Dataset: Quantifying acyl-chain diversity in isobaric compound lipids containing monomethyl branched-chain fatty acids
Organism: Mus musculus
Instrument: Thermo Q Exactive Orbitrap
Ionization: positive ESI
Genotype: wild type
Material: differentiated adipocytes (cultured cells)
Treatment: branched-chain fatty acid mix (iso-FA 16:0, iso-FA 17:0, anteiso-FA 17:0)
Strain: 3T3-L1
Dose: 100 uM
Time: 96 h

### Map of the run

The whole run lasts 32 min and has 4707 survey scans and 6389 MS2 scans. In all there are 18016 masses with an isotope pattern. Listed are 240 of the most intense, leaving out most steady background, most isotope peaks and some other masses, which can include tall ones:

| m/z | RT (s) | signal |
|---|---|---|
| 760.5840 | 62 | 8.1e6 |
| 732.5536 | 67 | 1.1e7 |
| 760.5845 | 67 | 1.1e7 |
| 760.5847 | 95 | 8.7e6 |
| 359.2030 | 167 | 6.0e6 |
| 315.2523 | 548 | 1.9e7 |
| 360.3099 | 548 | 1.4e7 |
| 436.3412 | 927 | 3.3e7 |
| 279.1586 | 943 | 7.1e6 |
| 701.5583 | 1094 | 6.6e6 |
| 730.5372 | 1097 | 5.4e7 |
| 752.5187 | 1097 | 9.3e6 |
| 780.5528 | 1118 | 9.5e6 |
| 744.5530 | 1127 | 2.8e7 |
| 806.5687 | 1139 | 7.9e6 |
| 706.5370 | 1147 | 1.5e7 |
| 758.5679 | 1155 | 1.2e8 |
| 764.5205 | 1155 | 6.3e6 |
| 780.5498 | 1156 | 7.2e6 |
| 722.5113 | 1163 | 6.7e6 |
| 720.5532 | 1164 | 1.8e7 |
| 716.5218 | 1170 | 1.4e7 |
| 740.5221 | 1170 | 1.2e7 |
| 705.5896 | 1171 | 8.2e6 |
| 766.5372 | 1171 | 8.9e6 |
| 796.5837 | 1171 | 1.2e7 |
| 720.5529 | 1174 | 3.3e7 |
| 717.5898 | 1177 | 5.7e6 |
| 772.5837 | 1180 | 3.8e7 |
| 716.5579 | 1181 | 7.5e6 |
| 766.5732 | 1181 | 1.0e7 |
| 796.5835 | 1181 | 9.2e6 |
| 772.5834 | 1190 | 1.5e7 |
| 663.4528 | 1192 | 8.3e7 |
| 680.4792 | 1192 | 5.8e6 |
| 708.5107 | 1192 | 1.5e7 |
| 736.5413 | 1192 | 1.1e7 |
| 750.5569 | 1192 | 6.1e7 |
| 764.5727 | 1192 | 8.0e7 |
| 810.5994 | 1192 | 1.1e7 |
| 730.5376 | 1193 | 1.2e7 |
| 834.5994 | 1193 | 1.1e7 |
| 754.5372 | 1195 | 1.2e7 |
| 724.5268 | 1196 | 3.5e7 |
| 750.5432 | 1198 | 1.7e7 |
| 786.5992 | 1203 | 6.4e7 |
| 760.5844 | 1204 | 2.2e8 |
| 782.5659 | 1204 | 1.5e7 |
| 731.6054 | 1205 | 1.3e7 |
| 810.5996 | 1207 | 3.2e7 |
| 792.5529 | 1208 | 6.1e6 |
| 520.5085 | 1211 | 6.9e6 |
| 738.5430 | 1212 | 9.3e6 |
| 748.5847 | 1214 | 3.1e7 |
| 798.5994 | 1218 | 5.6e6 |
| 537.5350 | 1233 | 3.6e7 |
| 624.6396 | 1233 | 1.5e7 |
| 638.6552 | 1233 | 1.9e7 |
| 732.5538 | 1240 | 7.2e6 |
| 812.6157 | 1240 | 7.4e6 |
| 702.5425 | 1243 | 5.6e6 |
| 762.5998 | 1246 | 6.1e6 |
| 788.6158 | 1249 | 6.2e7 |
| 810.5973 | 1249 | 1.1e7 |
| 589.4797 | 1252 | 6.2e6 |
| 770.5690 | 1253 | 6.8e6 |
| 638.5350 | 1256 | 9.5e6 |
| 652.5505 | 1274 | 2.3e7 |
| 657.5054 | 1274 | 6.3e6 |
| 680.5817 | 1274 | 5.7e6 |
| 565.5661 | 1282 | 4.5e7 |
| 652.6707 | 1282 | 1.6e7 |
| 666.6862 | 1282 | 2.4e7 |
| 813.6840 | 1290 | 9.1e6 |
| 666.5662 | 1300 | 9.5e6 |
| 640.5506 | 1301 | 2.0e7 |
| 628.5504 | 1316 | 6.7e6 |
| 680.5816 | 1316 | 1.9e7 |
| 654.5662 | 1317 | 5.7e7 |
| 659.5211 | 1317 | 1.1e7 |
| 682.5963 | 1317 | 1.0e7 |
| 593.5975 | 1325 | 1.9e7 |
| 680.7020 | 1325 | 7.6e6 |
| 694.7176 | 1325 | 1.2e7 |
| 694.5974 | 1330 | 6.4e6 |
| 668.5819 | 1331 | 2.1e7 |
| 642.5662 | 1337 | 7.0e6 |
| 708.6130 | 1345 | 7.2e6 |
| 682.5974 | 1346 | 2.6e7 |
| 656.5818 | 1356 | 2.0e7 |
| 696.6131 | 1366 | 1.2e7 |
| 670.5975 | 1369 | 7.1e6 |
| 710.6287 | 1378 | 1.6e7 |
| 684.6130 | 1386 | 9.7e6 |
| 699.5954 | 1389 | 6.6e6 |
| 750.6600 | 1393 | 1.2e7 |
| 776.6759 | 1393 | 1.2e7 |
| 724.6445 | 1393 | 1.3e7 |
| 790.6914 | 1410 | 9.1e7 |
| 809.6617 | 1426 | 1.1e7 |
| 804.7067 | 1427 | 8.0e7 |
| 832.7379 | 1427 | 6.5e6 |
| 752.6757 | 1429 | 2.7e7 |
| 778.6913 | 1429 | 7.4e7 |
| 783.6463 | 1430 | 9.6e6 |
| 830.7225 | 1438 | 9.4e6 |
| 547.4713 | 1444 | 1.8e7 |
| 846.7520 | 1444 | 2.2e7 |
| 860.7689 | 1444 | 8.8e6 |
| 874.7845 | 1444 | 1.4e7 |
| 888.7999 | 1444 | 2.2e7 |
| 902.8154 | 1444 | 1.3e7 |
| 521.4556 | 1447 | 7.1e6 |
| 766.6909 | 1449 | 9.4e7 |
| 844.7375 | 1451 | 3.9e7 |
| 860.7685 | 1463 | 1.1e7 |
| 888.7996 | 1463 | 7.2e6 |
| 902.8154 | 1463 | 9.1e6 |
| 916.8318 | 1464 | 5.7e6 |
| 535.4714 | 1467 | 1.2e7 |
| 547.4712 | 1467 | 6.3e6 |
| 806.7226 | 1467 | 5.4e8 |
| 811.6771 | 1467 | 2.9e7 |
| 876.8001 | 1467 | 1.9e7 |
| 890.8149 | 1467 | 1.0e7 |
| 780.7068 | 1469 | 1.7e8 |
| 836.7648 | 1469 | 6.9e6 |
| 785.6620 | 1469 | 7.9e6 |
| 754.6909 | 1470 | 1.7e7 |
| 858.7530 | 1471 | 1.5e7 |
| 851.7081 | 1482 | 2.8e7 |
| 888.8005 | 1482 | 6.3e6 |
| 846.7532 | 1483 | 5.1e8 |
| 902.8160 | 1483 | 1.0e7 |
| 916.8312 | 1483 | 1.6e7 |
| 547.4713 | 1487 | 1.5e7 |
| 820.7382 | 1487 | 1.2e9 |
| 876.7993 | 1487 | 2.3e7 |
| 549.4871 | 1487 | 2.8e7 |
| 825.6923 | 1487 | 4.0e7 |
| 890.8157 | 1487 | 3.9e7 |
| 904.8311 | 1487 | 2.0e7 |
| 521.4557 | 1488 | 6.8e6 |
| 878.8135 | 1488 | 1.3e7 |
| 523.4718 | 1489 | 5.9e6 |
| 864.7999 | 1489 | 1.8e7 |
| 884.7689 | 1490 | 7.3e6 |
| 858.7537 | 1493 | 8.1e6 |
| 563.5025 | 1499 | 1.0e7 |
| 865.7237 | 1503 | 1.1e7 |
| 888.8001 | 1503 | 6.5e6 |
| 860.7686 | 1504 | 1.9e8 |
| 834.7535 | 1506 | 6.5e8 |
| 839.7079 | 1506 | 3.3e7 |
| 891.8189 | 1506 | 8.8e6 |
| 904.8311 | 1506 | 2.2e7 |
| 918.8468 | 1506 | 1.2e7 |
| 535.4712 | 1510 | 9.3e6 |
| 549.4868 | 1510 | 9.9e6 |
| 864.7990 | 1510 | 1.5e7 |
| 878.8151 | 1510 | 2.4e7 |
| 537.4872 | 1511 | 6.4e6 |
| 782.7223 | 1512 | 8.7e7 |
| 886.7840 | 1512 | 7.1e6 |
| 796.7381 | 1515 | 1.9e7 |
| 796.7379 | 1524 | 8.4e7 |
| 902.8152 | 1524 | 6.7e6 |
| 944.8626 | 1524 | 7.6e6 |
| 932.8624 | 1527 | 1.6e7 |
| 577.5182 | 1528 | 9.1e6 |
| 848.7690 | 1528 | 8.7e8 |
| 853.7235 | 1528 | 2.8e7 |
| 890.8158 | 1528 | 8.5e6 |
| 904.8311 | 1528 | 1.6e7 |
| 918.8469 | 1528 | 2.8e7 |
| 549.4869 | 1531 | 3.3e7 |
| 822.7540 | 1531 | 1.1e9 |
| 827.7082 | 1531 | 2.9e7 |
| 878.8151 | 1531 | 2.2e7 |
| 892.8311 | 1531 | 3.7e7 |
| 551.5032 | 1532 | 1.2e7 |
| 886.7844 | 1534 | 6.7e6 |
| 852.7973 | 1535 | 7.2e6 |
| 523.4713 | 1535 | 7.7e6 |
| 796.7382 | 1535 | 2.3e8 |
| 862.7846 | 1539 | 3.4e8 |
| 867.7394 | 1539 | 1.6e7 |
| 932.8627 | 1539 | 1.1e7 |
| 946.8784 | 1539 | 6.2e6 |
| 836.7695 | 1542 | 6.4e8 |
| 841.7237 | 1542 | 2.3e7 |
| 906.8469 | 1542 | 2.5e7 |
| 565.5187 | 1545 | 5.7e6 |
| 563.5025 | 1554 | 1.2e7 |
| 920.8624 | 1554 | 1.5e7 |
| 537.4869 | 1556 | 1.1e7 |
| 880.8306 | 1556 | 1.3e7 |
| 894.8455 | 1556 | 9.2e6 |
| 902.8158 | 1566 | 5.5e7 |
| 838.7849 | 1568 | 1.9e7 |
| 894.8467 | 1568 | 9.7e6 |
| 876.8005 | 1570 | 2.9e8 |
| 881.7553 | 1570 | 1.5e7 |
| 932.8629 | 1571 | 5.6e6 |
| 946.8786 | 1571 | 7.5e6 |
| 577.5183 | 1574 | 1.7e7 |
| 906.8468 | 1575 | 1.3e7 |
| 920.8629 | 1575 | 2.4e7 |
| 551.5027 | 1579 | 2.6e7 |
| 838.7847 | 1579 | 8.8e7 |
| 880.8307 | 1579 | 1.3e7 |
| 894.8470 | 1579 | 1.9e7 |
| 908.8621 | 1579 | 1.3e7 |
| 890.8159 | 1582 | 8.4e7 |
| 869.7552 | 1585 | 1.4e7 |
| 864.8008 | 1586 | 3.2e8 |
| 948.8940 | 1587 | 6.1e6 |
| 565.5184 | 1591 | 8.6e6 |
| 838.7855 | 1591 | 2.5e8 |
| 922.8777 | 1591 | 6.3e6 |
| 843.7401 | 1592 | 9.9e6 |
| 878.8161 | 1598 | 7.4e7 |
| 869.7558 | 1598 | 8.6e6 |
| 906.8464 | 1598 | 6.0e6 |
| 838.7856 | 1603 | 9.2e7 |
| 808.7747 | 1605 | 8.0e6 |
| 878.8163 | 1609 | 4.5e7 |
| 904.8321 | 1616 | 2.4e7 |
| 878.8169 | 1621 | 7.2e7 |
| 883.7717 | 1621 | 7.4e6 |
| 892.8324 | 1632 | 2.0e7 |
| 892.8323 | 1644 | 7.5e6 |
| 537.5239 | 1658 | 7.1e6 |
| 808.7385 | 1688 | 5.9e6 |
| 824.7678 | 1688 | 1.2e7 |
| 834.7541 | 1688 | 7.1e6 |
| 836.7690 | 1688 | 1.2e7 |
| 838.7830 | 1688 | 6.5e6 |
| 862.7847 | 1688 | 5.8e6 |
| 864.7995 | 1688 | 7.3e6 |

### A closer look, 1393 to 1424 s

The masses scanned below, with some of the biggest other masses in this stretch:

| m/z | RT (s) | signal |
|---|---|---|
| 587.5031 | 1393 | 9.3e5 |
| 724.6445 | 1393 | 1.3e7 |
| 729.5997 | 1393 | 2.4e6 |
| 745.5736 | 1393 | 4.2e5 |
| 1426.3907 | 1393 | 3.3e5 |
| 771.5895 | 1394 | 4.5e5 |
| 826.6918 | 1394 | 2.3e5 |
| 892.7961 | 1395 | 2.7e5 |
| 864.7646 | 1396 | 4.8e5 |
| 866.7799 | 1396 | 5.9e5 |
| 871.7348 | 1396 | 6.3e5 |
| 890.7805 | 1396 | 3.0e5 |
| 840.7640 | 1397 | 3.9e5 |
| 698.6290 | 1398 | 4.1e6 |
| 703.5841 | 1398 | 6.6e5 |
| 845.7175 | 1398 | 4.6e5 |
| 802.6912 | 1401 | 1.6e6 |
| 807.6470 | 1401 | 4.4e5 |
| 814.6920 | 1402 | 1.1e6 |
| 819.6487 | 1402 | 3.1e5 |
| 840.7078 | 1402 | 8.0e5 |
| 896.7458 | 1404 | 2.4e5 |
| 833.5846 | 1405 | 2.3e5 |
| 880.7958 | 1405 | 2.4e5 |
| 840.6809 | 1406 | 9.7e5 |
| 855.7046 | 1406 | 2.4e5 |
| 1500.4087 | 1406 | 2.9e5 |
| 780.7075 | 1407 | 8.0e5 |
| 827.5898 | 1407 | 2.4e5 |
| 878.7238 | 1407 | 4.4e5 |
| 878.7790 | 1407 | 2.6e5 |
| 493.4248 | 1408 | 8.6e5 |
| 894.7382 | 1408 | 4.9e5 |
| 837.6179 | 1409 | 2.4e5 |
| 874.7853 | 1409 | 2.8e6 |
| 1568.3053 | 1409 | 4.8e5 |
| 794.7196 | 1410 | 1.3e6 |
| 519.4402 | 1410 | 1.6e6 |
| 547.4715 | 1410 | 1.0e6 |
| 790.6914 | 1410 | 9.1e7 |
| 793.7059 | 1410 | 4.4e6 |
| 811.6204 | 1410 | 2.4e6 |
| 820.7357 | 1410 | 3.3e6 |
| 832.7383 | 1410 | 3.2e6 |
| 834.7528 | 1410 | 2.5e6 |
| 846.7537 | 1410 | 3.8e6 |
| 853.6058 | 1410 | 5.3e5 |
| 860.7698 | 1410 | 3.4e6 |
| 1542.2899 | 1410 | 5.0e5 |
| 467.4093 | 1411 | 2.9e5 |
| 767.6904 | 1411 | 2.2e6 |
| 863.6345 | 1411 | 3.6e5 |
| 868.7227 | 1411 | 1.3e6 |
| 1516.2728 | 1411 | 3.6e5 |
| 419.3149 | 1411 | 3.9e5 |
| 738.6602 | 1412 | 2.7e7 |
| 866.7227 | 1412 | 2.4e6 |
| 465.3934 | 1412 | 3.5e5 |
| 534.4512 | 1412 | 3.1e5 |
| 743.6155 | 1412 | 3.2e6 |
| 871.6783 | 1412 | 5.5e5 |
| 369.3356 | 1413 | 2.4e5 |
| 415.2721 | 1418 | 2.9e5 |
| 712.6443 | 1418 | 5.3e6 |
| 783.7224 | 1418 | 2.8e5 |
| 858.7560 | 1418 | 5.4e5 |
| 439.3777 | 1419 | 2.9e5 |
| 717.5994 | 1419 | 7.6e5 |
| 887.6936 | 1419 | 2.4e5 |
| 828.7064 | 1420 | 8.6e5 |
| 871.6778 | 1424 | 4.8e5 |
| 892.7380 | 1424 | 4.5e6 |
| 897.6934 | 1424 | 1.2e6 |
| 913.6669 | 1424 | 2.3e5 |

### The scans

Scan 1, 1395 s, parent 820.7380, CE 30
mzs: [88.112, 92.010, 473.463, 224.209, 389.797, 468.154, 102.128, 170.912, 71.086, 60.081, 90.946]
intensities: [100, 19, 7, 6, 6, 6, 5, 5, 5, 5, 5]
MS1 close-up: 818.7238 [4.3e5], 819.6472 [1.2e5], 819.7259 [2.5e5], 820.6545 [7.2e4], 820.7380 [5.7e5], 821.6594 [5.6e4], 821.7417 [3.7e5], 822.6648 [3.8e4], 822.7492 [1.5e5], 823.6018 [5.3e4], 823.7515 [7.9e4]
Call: Best ion formula, uncertain: C51H98NO6+.
Peak formulas, by exact mass: m/z 71.086 C5H11+

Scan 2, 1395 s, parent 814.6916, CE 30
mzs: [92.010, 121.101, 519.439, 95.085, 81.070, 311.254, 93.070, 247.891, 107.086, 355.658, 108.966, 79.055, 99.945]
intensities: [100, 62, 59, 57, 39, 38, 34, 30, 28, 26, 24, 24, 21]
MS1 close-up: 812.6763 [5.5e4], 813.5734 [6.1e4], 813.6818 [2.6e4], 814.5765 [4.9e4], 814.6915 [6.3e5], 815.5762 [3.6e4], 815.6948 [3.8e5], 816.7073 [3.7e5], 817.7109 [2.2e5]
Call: Best ion formula, uncertain: C51H92NO6+.
Peak formulas, by exact mass: m/z 519.439 C33H59O4+ | m/z 121.101 C9H13+ | m/z 107.086 C8H11+ | m/z 95.085 C7H11+ | m/z 93.070 C7H9+ | m/z 81.070 C6H9+ | m/z 79.055 C6H7+

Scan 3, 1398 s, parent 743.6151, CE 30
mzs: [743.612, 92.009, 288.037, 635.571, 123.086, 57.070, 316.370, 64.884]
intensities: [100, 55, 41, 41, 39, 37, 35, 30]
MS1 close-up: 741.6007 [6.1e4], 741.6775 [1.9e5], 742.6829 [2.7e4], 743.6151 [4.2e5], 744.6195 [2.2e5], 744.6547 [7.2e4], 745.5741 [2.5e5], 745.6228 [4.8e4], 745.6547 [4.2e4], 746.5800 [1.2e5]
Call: Best ion formula, uncertain: C45H84NaO6+. A better scan would help confirm this.

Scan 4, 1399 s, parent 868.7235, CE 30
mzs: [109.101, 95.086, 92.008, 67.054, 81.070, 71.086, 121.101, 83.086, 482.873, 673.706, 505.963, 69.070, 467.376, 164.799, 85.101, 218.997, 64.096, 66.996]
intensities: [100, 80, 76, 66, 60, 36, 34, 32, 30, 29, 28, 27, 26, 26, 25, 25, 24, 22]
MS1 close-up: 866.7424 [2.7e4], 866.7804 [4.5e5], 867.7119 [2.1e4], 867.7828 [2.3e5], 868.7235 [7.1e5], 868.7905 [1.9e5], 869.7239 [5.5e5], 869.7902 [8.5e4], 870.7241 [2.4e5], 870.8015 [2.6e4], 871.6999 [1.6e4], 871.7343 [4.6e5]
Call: Small ions: 121.101 C9H13+, 109.101 C8H13+, 95.086 C7H11+, 85.101 C6H13+, 83.086 C6H11+, 81.070 C6H9+, 71.086 C5H11+, 69.070 C5H9+, 67.054 C5H7+. Formula: undetermined. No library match.

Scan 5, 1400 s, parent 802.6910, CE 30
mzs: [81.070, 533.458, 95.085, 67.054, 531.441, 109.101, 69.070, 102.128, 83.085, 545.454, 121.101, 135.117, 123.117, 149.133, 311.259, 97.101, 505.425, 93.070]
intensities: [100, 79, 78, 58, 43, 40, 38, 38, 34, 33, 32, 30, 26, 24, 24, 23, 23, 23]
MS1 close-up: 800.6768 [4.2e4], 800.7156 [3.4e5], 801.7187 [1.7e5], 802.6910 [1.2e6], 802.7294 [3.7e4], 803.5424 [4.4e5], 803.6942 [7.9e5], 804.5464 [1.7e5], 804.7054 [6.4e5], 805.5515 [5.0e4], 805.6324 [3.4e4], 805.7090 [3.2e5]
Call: Ion formula C50H92NO6+; adduct and structure open.
Peak formulas, by exact mass: m/z 545.454 C35H61O4+ | m/z 505.425 C32H57O4+ | m/z 149.133 C11H17+ | m/z 135.117 C10H15+ | m/z 123.117 C9H15+ | m/z 121.101 C9H13+ | m/z 109.101 C8H13+ | m/z 97.101 C7H13+ | m/z 95.085 C7H11+ | m/z 93.070 C7H9+ | m/z 83.085 C6H11+ | m/z 81.070 C6H9+ | m/z 69.070 C5H9+ | m/z 67.054 C5H7+

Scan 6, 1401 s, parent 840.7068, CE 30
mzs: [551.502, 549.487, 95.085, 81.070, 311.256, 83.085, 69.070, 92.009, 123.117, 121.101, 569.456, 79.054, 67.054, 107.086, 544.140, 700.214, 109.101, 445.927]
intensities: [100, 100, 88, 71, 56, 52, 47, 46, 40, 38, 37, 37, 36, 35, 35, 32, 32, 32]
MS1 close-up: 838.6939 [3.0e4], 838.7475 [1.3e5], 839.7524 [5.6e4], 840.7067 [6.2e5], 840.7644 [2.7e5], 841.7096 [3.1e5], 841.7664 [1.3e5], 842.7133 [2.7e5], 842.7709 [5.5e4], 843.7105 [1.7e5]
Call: Best ion formula, uncertain: C53H94NO6+.
Peak formulas, by exact mass: m/z 569.456 C37H61O4+ | m/z 551.502 C35H67O4+ | m/z 549.487 C35H65O4+ | m/z 123.117 C9H15+ | m/z 121.101 C9H13+ | m/z 109.101 C8H13+ | m/z 107.086 C8H11+ | m/z 95.085 C7H11+ | m/z 83.085 C6H11+ | m/z 81.070 C6H9+ | m/z 79.054 C6H7+ | m/z 69.070 C5H9+ | m/z 67.054 C5H7+

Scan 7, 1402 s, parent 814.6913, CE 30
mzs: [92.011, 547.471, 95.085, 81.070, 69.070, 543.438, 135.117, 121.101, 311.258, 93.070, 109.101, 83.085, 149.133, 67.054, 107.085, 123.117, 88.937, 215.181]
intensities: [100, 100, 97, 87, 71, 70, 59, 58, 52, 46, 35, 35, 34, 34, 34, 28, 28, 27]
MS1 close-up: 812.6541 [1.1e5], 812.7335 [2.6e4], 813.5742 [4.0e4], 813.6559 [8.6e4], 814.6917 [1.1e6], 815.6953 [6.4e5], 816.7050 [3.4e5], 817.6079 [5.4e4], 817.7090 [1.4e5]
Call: Best ion formula, uncertain: C51H92NO6+.
Peak formulas, by exact mass: m/z 547.471 C35H63O4+ | m/z 311.258 C19H35O3+ | m/z 149.133 C11H17+ | m/z 135.117 C10H15+ | m/z 123.117 C9H15+ | m/z 121.101 C9H13+ | m/z 109.101 C8H13+ | m/z 107.085 C8H11+ | m/z 95.085 C7H11+ | m/z 93.070 C7H9+ | m/z 83.085 C6H11+ | m/z 81.070 C6H9+ | m/z 69.070 C5H9+ | m/z 67.054 C5H7+

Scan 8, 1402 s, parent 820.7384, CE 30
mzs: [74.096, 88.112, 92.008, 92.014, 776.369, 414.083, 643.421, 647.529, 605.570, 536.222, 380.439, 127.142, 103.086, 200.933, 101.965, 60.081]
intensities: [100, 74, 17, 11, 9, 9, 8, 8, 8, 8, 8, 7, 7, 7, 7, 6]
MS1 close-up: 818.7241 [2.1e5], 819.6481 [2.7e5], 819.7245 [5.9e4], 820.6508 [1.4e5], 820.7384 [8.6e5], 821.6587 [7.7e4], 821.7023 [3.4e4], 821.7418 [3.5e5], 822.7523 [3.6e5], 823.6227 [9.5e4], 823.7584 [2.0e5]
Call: Best ion formula, uncertain: C51H98NO6+. A better scan would help confirm this.

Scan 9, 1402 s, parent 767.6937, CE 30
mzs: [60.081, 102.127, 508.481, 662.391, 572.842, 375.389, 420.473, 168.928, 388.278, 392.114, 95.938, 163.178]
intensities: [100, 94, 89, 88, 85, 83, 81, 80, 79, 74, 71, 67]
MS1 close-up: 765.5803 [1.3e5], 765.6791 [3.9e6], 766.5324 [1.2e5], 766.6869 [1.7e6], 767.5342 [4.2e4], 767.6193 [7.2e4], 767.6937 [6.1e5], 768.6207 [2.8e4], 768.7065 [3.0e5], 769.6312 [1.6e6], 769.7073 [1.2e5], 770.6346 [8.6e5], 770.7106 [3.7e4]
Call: Best ion formula, uncertain: C47H92NO6+. The selected precursor is its M+1 isotope peak.

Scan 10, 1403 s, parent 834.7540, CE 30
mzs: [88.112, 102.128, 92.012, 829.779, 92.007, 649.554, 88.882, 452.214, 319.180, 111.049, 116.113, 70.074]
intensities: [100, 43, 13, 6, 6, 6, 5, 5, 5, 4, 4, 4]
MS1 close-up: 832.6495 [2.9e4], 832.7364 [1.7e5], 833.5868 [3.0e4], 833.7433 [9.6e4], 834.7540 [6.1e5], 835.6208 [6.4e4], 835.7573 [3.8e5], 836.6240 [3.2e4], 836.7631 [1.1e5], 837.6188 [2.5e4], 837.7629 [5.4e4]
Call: Best ion formula, uncertain: C52H100NO6+. A better scan would help confirm this.

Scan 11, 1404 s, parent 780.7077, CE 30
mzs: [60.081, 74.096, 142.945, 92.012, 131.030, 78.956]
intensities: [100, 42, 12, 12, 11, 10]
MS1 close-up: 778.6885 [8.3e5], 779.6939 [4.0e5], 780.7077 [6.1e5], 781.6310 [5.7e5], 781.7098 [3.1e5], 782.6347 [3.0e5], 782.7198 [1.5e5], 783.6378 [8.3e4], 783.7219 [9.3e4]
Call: Best ion formula, uncertain: C48H94NO6+.

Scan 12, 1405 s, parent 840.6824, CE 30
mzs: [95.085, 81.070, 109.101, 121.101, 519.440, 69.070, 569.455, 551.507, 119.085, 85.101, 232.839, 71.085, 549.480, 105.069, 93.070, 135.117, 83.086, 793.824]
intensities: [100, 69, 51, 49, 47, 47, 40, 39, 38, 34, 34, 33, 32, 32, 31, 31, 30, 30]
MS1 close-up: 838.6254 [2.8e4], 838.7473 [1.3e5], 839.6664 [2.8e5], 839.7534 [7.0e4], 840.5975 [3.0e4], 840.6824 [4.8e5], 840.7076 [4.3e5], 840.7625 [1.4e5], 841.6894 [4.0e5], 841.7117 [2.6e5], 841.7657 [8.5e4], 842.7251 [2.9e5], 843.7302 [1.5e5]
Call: Probably PE 44:1, C49H96NO8P, as [M+H-H2O]+. The spectrum may be mixed.
Peak formulas, by exact mass: m/z 519.440 C33H59O4+ | m/z 135.117 C10H15+ | m/z 121.101 C9H13+ | m/z 119.085 C9H11+ | m/z 109.101 C8H13+ | m/z 105.069 C8H9+ | m/z 95.085 C7H11+ | m/z 93.070 C7H9+ | m/z 85.101 C6H13+ | m/z 83.086 C6H11+ | m/z 81.070 C6H9+ | m/z 71.085 C5H11+ | m/z 69.070 C5H9+

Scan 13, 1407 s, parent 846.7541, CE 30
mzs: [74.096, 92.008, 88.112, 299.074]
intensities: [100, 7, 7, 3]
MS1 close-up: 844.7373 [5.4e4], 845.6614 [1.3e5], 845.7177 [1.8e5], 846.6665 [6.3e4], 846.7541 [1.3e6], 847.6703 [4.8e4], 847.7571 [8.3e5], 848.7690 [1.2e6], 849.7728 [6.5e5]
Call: Best ion formula, uncertain: C53H100NO6+.

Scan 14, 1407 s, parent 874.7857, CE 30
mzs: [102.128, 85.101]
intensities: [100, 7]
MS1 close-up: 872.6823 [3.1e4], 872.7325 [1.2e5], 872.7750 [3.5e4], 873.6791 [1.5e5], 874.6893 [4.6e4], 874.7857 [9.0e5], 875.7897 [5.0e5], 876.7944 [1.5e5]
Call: Ion formula C55H104NO6+; adduct and structure open. Likely class: Glycerolipids.
Peak formulas, by exact mass: m/z 85.101 C6H13+

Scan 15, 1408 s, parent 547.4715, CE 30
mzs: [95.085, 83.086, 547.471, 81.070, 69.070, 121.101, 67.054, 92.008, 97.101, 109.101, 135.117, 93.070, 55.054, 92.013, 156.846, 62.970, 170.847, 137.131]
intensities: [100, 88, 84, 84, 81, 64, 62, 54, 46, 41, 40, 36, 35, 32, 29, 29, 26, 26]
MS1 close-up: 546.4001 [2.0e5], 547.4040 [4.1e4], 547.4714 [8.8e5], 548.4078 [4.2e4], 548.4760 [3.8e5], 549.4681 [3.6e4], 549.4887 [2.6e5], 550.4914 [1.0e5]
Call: Ion formula C35H63O4+; adduct and structure open.
Peak formulas, by exact mass: m/z 547.471 C35H63O4+ (precursor) | m/z 137.131 C10H17+ | m/z 135.117 C10H15+ | m/z 121.101 C9H13+ | m/z 109.101 C8H13+ | m/z 97.101 C7H13+ | m/z 95.085 C7H11+ | m/z 93.070 C7H9+ | m/z 83.086 C6H11+ | m/z 81.070 C6H9+ | m/z 69.070 C5H9+ | m/z 67.054 C5H7+ | m/z 55.054 C4H7+

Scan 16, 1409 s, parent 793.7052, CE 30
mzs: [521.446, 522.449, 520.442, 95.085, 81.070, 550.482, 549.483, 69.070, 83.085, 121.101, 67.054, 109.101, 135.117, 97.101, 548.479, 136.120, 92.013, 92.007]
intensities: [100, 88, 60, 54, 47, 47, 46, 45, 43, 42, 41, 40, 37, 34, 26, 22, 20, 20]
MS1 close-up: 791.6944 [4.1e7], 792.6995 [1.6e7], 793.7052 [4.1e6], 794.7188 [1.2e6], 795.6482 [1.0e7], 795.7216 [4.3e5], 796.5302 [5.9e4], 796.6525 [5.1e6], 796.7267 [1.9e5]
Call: Small ions: 121.101 C9H13+, 109.101 C8H13+, 97.101 C7H13+, 95.085 C7H11+, 83.085 C6H11+, 81.070 C6H9+, 69.070 C5H9+, 67.054 C5H7+. Formula: undetermined. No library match.

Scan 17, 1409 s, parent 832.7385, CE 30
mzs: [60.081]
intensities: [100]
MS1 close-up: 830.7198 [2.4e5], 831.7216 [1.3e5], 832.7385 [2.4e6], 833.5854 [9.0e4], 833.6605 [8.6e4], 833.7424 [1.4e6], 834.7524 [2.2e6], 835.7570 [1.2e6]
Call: Best ion formula, uncertain: C52H98NO6+.

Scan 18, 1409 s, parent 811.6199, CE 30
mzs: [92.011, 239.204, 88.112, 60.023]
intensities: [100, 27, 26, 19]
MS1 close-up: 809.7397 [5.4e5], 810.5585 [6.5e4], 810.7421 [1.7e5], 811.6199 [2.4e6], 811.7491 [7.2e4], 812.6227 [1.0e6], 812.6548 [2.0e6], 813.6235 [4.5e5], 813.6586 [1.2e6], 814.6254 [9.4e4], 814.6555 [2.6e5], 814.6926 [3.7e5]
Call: Best ion formula, uncertain: C49H88KO6+.

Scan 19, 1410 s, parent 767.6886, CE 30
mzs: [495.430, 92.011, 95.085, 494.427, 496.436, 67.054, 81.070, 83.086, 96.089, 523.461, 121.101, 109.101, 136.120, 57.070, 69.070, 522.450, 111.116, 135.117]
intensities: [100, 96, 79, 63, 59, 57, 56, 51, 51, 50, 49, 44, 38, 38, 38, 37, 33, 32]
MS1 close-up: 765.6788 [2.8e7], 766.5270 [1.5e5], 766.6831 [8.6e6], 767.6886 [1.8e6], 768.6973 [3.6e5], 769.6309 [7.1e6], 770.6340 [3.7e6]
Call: Best ion formula, uncertain: C46H91N2O6+. This ion alone may not settle the call.
Peak formulas, by exact mass: m/z 522.450 C32H60NO4+ | m/z 496.436 C30H58NO4+ | m/z 135.117 C10H15+ | m/z 121.101 C9H13+ | m/z 111.116 C8H15+ | m/z 109.101 C8H13+ | m/z 95.085 C7H11+ | m/z 83.086 C6H11+ | m/z 81.070 C6H9+ | m/z 69.070 C5H9+ | m/z 67.054 C5H7+ | m/z 57.070 C4H9+

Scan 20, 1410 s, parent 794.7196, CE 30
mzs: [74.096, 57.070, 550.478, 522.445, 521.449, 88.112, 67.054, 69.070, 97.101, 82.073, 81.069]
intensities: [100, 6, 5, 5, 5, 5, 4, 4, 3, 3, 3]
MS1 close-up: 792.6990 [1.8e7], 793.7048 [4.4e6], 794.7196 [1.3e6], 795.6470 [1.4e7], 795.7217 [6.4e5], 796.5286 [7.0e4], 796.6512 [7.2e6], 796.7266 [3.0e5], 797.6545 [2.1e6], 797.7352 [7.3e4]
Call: Small ions: 74.096 C4H12N+, 57.070 C4H9+. Formula: undetermined. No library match.

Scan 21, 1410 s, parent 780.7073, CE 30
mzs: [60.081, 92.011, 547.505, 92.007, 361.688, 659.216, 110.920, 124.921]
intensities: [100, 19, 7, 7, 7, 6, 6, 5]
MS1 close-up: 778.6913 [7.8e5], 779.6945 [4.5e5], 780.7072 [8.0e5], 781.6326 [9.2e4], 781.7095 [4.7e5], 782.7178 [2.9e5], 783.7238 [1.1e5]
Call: Best ion formula, uncertain: C48H94NO6+. A better scan would help confirm this.

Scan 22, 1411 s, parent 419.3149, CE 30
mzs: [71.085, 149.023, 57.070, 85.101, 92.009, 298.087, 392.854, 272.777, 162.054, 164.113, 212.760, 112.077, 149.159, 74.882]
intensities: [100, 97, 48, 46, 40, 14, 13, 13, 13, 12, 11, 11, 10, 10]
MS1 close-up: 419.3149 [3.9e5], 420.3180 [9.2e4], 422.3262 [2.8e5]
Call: Ion formula C26H43O4+; adduct and structure open. This ion alone may not settle the call.
Peak formulas, by exact mass: m/z 149.023 C8H5O3+ | m/z 85.101 C6H13+ | m/z 71.085 C5H11+ | m/z 57.070 C4H9+

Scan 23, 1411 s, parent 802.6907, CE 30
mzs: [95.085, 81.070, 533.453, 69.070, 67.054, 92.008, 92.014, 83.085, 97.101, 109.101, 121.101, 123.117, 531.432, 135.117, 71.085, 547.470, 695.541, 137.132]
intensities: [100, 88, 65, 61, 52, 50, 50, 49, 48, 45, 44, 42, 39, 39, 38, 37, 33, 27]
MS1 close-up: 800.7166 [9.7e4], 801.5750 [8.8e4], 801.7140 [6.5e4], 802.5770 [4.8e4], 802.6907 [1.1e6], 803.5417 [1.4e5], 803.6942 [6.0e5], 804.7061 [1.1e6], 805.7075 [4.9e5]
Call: Ion formula C50H92NO6+; adduct and structure open.
Peak formulas, by exact mass: m/z 547.470 C35H63O4+ | m/z 137.132 C10H17+ | m/z 135.117 C10H15+ | m/z 123.117 C9H15+ | m/z 121.101 C9H13+ | m/z 109.101 C8H13+ | m/z 97.101 C7H13+ | m/z 95.085 C7H11+ | m/z 83.085 C6H11+ | m/z 81.070 C6H9+ | m/z 71.085 C5H11+ | m/z 69.070 C5H9+ | m/z 67.054 C5H7+

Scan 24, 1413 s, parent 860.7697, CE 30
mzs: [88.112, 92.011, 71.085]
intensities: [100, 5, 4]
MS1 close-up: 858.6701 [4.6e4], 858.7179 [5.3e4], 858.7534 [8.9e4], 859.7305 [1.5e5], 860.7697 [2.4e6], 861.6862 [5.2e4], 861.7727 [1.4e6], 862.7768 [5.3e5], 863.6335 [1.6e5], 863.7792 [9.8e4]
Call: Best ion formula, uncertain: C54H102NO6+.

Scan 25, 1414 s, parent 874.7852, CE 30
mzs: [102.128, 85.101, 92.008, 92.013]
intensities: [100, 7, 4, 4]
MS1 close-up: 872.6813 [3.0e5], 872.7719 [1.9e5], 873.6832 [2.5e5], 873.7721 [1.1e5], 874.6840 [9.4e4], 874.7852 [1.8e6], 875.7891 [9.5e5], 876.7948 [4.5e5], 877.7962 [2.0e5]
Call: Ion formula C55H104NO6+; adduct and structure open. Likely class: Glycerolipids.
Peak formulas, by exact mass: m/z 85.101 C6H13+

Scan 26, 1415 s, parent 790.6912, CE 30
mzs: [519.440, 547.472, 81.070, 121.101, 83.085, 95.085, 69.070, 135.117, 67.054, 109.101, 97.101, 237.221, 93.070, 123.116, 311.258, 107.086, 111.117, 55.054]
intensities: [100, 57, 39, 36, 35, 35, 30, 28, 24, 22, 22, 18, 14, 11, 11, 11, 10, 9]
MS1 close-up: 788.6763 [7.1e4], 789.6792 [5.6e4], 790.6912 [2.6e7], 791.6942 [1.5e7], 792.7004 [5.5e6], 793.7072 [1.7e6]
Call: Appears at about the same time as scan 18, and the two masses fit one molecule, C49H88O6, as [M+K]+ there and [M+NH4]+ here. [M+NH4]+ of TG 46:3, C49H88O6 (rule-based lipid annotation). Only the total of carbons and double bonds is known.
Peak formulas, by exact mass: m/z 547.472 C35H63O4+ | m/z 519.440 C33H59O4+ | m/z 311.258 C19H35O3+ | m/z 237.221 C16H29O+ | m/z 135.117 C10H15+ | m/z 123.116 C9H15+ | m/z 121.101 C9H13+ | m/z 111.117 C8H15+ | m/z 109.101 C8H13+ | m/z 107.086 C8H11+ | m/z 97.101 C7H13+ | m/z 95.085 C7H11+ | m/z 93.070 C7H9+ | m/z 83.085 C6H11+ | m/z 81.070 C6H9+ | m/z 69.070 C5H9+ | m/z 67.054 C5H7+ | m/z 55.054 C4H7+

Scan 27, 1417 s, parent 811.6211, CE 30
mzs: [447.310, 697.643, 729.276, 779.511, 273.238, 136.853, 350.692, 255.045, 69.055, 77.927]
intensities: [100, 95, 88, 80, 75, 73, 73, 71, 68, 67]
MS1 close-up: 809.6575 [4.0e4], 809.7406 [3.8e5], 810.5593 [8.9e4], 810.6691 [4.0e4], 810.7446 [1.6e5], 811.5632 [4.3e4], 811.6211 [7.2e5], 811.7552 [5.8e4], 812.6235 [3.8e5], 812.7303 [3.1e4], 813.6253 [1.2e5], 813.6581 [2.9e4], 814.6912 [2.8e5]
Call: Comes out with scan 26, and together they fit one molecule, C49H88O6, as [M+NH4]+ there and [M+K]+ here. The ion is then C49H88KO6+.

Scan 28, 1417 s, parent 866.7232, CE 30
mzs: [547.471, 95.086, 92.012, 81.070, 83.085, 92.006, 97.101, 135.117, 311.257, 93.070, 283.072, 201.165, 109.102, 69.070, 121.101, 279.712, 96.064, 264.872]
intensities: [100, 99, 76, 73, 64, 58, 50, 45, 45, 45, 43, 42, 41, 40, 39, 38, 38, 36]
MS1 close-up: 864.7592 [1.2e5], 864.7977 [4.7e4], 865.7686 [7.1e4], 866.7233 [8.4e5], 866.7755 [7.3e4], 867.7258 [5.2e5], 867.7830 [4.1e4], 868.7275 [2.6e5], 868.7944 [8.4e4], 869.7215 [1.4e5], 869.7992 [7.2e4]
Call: Ion formula C55H96NO6+; adduct and structure open.
Peak formulas, by exact mass: m/z 547.471 C35H63O4+ | m/z 311.257 C19H35O3+ | m/z 135.117 C10H15+ | m/z 121.101 C9H13+ | m/z 109.102 C8H13+ | m/z 97.101 C7H13+ | m/z 95.086 C7H11+ | m/z 93.070 C7H9+ | m/z 83.085 C6H11+ | m/z 81.070 C6H9+ | m/z 69.070 C5H9+

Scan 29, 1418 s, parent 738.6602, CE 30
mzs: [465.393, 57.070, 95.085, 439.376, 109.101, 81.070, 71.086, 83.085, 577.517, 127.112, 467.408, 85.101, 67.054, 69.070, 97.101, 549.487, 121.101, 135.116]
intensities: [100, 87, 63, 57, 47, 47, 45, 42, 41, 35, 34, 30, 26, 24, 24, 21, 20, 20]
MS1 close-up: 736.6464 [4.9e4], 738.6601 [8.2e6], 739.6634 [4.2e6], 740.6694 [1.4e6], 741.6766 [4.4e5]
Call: Level 3: TG 42:1 | C45H84O6 | [M+NH4]+.
Peak formulas, by exact mass: m/z 577.517 C37H69O4+ | m/z 549.487 C35H65O4+ | m/z 467.408 C29H55O4+ | m/z 465.393 C29H53O4+ | m/z 439.376 C27H51O4+ | m/z 135.116 C10H15+ | m/z 127.112 C8H15O+ | m/z 121.101 C9H13+ | m/z 109.101 C8H13+ | m/z 97.101 C7H13+ | m/z 95.085 C7H11+ | m/z 85.101 C6H13+ | m/z 83.085 C6H11+ | m/z 81.070 C6H9+ | m/z 71.086 C5H11+ | m/z 69.070 C5H9+ | m/z 67.054 C5H7+ | m/z 57.070 C4H9+

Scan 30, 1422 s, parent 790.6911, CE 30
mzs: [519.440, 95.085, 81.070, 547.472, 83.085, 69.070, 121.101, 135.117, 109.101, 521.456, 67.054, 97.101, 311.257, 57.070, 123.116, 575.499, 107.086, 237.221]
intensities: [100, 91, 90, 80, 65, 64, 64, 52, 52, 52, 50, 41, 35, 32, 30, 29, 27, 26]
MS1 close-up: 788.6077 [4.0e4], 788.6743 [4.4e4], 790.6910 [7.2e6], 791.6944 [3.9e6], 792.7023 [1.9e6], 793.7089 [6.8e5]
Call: This mass peaks at the same time as that of scan 18, and together they fit one molecule, C49H88O6, as [M+K]+ there and [M+NH4]+ here. [M+NH4]+ of TG 46:3, C49H88O6 (rule-based lipid annotation).
Peak formulas, by exact mass: m/z 547.472 C35H63O4+ | m/z 521.456 C33H61O4+ | m/z 519.440 C33H59O4+ | m/z 311.257 C19H35O3+ | m/z 237.221 C16H29O+ | m/z 135.117 C10H15+ | m/z 123.116 C9H15+ | m/z 121.101 C9H13+ | m/z 109.101 C8H13+ | m/z 107.086 C8H11+ | m/z 97.101 C7H13+ | m/z 95.085 C7H11+ | m/z 83.085 C6H11+ | m/z 81.070 C6H9+ | m/z 69.070 C5H9+ | m/z 67.054 C5H7+ | m/z 57.070 C4H9+

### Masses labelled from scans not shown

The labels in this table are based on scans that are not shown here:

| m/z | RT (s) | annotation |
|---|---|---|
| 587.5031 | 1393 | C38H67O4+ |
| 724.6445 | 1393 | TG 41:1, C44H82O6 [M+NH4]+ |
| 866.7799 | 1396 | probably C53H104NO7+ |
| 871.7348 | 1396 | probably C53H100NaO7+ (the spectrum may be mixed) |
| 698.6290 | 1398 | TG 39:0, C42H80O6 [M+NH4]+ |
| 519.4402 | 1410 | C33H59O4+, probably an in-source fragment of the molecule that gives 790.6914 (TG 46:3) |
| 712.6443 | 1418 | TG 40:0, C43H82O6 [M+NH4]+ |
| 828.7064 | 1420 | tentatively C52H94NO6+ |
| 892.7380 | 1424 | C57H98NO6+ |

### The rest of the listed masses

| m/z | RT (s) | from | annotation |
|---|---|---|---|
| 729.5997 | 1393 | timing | probably [M+Na]+ of the molecule that gives 724.6445 (TG 41:1) |
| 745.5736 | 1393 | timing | probably [M+K]+ of the molecule that gives 724.6445 (TG 41:1) |
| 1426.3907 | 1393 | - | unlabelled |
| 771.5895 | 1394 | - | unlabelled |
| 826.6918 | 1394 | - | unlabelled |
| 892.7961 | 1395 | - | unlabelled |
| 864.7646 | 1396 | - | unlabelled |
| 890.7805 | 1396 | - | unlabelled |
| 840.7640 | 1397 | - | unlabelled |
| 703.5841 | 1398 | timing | probably [M+Na]+ of the molecule that gives 698.6290 (TG 39:0) |
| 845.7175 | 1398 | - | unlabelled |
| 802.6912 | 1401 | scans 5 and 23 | C50H92NO6+ |
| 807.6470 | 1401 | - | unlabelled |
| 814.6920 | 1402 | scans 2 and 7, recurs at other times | tentatively C51H92NO6+ (perhaps background, or a peak's tail) |
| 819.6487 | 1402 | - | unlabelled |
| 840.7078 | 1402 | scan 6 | tentatively C53H94NO6+ |
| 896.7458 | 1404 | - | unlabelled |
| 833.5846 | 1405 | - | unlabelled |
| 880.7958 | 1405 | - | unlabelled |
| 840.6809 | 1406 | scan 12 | likely PE 44:1, C49H96NO8P [M+H-H2O]+ (the spectrum may be mixed) |
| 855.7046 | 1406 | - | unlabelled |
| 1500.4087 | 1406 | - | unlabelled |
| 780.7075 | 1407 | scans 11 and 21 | tentatively C48H94NO6+ |
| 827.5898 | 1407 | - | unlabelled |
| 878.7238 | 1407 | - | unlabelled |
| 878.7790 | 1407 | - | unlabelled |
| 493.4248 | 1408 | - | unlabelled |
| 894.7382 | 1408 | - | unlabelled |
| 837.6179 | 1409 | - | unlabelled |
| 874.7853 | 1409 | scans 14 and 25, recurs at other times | C55H104NO6+ (perhaps background, or a peak's tail) |
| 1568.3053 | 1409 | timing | probably [2M+Na]+ of the molecule that gives 790.6914 (TG 46:3) |
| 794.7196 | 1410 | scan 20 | unlabelled |
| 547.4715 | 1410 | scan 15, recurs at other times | C35H63O4+ (perhaps background, or a peak's tail) |
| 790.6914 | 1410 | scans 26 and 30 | TG 46:3, C49H88O6 [M+NH4]+ |
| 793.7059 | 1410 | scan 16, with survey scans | probably an isotope peak of 790.6914 |
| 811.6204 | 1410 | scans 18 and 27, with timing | probably [M+K]+ of the molecule that gives 790.6914 (TG 46:3) |
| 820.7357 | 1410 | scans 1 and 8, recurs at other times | tentatively C51H98NO6+ (perhaps background, or a peak's tail) |
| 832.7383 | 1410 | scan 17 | tentatively C52H98NO6+ |
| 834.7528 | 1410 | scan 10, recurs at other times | tentatively C52H100NO6+ (perhaps background, or a peak's tail) |
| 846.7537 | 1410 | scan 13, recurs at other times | tentatively C53H100NO6+ (perhaps background, or a peak's tail) |
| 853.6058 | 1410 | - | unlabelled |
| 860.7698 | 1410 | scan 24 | tentatively C54H102NO6+ |
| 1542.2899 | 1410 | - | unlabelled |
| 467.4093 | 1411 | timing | probably an in-source fragment of the molecule that gives 738.6602 (TG 42:1) |
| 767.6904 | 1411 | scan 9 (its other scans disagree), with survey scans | probably an isotope peak of 764.6758 |
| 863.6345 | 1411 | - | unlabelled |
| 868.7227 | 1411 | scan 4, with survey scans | probably an isotope peak of 866.7227 |
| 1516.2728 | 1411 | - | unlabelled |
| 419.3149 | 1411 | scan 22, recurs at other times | probably C26H43O4+ (perhaps background, or a peak's tail) |
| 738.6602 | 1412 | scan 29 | TG 42:1, C45H84O6 [M+NH4]+ |
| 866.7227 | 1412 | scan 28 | C55H96NO6+ |
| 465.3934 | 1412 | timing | probably an in-source fragment of the molecule that gives 738.6602 (TG 42:1) |
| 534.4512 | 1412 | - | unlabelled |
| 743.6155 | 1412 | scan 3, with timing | probably [M+Na]+ of the molecule that gives 738.6602 (TG 42:1) |
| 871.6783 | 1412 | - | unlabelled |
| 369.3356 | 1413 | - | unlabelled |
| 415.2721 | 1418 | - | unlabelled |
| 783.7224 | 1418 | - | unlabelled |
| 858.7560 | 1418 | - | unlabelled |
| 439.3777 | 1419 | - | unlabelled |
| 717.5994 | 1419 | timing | probably [M+Na]+ of the molecule that gives 712.6443 (TG 40:0) |
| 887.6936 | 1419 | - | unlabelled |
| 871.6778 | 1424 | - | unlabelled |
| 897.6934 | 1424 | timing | probably [M+Na]+ of the molecule that gives 892.7380 (C57H94O6) |
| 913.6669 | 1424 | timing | probably [M+K]+ of the molecule that gives 892.7380 (C57H94O6) |

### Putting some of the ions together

- At 1393 s, 3 masses probably come from one molecule, TG 41:1 (C44H82O6): 724.6445 [M+NH4]+, 729.5997 [M+Na]+ and 745.5736 [M+K]+.
- At 1398 s, 2 masses probably come from one molecule, TG 39:0 (C42H80O6): 698.6290 [M+NH4]+ and 703.5841 [M+Na]+.
- At 1410 s, 4 masses probably come from one molecule, TG 46:3 (C49H88O6): 790.6914 [M+NH4]+, 811.6204 [M+K]+, 1568.3053 [2M+Na]+ and 519.4402 fragment.
- At 1412 s, 4 masses probably come from one molecule, TG 42:1 (C45H84O6): 738.6602 [M+NH4]+, 743.6155 [M+Na]+, 465.3934 fragment and 467.4093 fragment.
- At 1418 s, 2 masses probably come from one molecule, TG 40:0 (C43H82O6): 712.6443 [M+NH4]+ and 717.5994 [M+Na]+.
- At 1424 s, 3 masses probably come from one molecule, C57H94O6: 892.7380 [M+NH4]+, 897.6934 [M+Na]+ and 913.6669 [M+K]+.